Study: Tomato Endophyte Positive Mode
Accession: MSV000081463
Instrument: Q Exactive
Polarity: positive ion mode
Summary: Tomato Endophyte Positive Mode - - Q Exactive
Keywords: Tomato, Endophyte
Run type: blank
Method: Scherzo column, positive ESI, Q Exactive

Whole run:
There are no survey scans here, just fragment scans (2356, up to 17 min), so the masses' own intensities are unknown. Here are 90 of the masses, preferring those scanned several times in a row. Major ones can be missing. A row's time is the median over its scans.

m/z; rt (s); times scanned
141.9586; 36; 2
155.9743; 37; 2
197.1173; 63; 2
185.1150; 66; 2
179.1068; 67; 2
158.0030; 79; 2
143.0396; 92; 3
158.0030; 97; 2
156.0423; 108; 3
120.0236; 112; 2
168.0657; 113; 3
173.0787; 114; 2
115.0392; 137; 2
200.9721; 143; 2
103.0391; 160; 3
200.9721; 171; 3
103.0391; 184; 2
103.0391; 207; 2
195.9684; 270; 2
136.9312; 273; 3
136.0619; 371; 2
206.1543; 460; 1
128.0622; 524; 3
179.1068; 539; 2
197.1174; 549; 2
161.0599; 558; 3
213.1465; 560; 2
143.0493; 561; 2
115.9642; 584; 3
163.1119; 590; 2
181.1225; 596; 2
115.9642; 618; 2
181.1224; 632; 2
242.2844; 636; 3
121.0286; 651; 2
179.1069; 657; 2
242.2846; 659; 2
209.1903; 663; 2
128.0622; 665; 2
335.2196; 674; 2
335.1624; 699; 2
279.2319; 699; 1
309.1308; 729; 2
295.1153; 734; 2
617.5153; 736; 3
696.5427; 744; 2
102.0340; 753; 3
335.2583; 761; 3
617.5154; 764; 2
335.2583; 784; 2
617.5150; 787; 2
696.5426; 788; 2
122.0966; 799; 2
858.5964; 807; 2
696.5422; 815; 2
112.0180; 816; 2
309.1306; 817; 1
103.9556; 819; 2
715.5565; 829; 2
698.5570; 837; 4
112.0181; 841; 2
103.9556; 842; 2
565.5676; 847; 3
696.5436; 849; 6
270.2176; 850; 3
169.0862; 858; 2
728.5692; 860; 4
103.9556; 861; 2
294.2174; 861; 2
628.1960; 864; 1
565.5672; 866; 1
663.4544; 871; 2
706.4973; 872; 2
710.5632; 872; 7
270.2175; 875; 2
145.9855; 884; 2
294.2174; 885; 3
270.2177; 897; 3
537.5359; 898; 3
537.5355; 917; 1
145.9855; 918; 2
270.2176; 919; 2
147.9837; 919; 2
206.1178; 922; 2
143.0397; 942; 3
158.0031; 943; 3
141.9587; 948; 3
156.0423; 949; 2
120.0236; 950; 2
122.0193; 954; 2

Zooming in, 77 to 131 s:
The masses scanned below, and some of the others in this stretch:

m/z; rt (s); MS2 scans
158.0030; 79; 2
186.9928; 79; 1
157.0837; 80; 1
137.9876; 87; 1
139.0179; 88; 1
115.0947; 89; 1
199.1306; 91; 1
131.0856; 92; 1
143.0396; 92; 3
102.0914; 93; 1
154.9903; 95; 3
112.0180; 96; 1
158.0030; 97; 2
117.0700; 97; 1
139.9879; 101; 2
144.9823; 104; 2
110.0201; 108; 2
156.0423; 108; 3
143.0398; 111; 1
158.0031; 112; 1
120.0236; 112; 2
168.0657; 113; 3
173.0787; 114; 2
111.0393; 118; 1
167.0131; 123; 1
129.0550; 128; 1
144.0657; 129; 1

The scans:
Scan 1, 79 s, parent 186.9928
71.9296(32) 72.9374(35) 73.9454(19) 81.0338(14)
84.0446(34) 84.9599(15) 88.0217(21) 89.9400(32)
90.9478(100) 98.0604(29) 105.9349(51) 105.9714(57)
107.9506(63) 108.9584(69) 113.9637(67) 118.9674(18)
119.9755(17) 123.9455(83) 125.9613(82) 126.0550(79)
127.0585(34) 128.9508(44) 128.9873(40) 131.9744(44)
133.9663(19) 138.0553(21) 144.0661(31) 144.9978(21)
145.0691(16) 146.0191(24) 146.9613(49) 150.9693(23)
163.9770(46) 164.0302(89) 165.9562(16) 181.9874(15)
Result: Likely inorganic or metal-containing ion. Confidence 0.80.

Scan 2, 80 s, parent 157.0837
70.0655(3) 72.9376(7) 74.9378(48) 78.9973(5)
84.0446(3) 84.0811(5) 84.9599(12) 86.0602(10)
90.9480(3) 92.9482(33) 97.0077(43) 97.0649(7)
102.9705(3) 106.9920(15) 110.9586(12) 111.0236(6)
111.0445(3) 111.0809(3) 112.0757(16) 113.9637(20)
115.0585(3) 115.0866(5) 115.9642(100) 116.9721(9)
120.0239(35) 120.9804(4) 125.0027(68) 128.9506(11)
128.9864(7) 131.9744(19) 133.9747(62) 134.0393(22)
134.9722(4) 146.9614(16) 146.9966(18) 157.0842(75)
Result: Tentative composition C6H14NaO3+. This spectrum alone may not be enough to confirm it. Some main peaks are unassigned, so the spectrum may be mixed.

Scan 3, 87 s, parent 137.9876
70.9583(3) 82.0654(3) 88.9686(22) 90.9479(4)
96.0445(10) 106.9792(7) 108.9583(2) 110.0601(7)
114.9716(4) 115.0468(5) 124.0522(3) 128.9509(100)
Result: Likely inorganic or metal-containing ion. Confidence 0.80.

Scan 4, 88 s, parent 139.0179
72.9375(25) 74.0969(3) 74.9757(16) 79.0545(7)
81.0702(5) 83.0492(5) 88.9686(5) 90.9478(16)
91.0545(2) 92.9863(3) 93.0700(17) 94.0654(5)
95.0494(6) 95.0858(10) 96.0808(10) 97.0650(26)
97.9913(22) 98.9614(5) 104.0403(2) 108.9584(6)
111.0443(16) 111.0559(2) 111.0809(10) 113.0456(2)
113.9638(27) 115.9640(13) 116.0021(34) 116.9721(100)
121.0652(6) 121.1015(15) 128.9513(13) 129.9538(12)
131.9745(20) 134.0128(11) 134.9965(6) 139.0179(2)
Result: Likely inorganic or metal-containing ion. Confidence 0.80.

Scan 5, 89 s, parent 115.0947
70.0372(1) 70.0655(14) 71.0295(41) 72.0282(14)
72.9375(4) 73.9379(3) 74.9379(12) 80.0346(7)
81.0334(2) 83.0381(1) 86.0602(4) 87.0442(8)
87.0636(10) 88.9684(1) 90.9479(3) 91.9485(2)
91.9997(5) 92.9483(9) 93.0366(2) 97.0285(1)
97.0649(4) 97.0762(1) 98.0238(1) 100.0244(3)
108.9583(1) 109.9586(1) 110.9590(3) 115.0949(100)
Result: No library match. No confident formula. Mass differences fit C2H4 to 87.0636.

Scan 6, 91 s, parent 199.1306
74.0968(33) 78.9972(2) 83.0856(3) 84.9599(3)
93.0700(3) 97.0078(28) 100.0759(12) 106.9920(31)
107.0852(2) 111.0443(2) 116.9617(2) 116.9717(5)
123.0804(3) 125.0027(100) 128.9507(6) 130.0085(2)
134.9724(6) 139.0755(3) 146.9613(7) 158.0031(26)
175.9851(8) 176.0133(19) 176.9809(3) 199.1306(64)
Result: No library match. No confident formula. By mass alone: 74.0968 C4H12N+.

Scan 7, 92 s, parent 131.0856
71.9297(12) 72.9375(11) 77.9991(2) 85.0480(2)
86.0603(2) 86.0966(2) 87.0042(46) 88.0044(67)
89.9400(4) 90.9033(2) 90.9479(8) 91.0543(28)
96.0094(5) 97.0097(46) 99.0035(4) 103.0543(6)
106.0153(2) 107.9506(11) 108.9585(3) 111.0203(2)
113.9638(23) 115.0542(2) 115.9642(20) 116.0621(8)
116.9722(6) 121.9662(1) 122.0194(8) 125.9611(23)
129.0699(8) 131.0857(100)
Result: Tentative composition C10H11+. Some main peaks are unassigned, so the spectrum may be mixed.

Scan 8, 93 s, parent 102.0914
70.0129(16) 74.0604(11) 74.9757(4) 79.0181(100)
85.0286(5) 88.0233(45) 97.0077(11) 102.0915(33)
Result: Tentative composition C5H12NO+. Some main peaks are unassigned, so the spectrum may be mixed.

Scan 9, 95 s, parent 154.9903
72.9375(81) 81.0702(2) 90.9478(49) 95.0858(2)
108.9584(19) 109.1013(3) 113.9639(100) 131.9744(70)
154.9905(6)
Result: Likely inorganic or metal-containing ion. Confidence 0.80.

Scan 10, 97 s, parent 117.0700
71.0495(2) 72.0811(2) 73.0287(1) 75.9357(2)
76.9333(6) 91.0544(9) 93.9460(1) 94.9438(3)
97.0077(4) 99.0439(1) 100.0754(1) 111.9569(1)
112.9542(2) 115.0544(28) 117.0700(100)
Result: Tentative composition C9H9+. This spectrum alone may not be enough to confirm it.

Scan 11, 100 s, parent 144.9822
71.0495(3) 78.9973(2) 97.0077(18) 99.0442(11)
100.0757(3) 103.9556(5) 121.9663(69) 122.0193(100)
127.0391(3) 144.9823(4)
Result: Likely inorganic or metal-containing ion. A better scan would help confirm this. Confidence 0.78.

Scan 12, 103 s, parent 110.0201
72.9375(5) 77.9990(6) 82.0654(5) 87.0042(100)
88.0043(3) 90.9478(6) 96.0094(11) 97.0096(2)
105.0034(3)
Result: Likely inorganic or metal-containing ion. Confidence 0.92.

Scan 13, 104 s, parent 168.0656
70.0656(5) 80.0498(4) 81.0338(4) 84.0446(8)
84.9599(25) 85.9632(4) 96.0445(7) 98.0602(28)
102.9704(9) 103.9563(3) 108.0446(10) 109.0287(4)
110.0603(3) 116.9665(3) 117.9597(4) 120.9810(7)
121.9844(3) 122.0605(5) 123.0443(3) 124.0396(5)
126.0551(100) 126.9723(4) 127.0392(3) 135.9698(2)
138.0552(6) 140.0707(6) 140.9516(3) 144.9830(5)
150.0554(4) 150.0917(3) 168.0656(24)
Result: Ion formula C8H10NO3+; adduct and structure open. Confidence 0.99.
Peak formulas, by exact mass:
  70.0656 C4H8N+ (C4H2O3 lost)
  84.0446 C4H6NO+ (C4H4O2 lost)
  96.0445 C5H6NO+ (C3H4O2 lost)
  98.0602 C5H8NO+ (C3H2O2 lost)
  108.0446 C6H6NO+ (C2H4O2 lost)
  109.0287 C6H5O2+ (C2H5NO lost)
  122.0605 C7H8NO+ (CH2O2 lost)
  124.0396 C6H6NO2+ (C2H4O lost)
  126.0551 C6H8NO2+ (C2H2O lost)
  138.0552 C7H8NO2+ (CH2O lost)
  140.0707 C7H10NO2+ (CO lost)
  150.0554 C8H8NO2+ (H2O lost)
  168.0656 C8H10NO3+ (precursor)

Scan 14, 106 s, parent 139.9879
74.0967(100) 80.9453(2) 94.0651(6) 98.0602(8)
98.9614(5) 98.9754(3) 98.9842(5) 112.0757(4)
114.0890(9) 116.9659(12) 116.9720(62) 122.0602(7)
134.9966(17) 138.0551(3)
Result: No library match. No confident formula.

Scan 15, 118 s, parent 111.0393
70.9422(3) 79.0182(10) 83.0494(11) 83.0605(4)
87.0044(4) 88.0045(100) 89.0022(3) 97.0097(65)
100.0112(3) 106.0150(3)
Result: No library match. No confident formula.

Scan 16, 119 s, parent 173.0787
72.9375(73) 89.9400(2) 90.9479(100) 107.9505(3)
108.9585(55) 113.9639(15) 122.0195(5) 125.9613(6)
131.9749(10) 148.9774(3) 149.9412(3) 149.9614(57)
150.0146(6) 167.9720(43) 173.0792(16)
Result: Tentative composition C6H14NaO4+. This spectrum alone may not be enough to confirm it. Some main peaks are unassigned, so the spectrum may be mixed.

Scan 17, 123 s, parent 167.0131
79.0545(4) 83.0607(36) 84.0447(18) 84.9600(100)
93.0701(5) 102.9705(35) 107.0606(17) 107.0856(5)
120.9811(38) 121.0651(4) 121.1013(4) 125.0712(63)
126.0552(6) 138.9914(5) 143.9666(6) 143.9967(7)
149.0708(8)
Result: Likely inorganic or metal-containing ion. A better scan would help confirm this. Confidence 0.78.

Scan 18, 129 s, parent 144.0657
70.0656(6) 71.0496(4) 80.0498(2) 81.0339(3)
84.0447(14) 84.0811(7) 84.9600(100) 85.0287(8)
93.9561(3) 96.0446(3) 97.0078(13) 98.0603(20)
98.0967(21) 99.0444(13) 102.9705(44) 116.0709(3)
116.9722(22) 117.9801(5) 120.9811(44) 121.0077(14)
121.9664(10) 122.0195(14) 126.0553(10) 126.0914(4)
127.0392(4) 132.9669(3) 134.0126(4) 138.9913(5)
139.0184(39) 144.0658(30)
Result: Ion formula C6H10NO3+; adduct and structure open. A better scan would help confirm this. Some main peaks are unassigned, so the spectrum may be mixed.

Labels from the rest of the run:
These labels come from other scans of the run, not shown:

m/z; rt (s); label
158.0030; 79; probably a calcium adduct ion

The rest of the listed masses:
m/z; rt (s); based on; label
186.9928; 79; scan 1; probably an inorganic or metal-containing ion
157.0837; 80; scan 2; tentatively C6H14NaO3+ (the spectrum may be mixed)
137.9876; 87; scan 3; probably an inorganic or metal-containing ion
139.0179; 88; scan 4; probably an inorganic or metal-containing ion
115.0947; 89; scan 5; unknown
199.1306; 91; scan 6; unknown
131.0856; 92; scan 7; tentatively C10H11+ (the spectrum may be mixed)
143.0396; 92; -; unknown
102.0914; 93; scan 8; tentatively C5H12NO+ (the spectrum may be mixed)
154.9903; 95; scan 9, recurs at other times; probably an inorganic or metal-containing ion (perhaps background, or a peak's tail)
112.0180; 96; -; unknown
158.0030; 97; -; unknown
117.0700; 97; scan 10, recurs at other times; tentatively C9H9+ (perhaps background, or a peak's tail)
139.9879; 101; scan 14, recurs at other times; unknown (perhaps background, or a peak's tail)
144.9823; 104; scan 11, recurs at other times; probably an inorganic or metal-containing ion (perhaps background, or a peak's tail)
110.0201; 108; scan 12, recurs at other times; probably an inorganic or metal-containing ion (perhaps background, or a peak's tail)
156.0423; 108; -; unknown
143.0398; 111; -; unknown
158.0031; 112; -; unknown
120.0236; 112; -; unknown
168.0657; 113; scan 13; C8H10NO3+
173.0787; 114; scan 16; tentatively C6H14NaO4+ (the spectrum may be mixed)
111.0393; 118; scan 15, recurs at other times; unknown (perhaps background, or a peak's tail)
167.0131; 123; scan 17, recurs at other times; probably an inorganic or metal-containing ion (perhaps background, or a peak's tail)
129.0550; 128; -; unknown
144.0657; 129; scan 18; probably C6H10NO3+ (the spectrum may be mixed)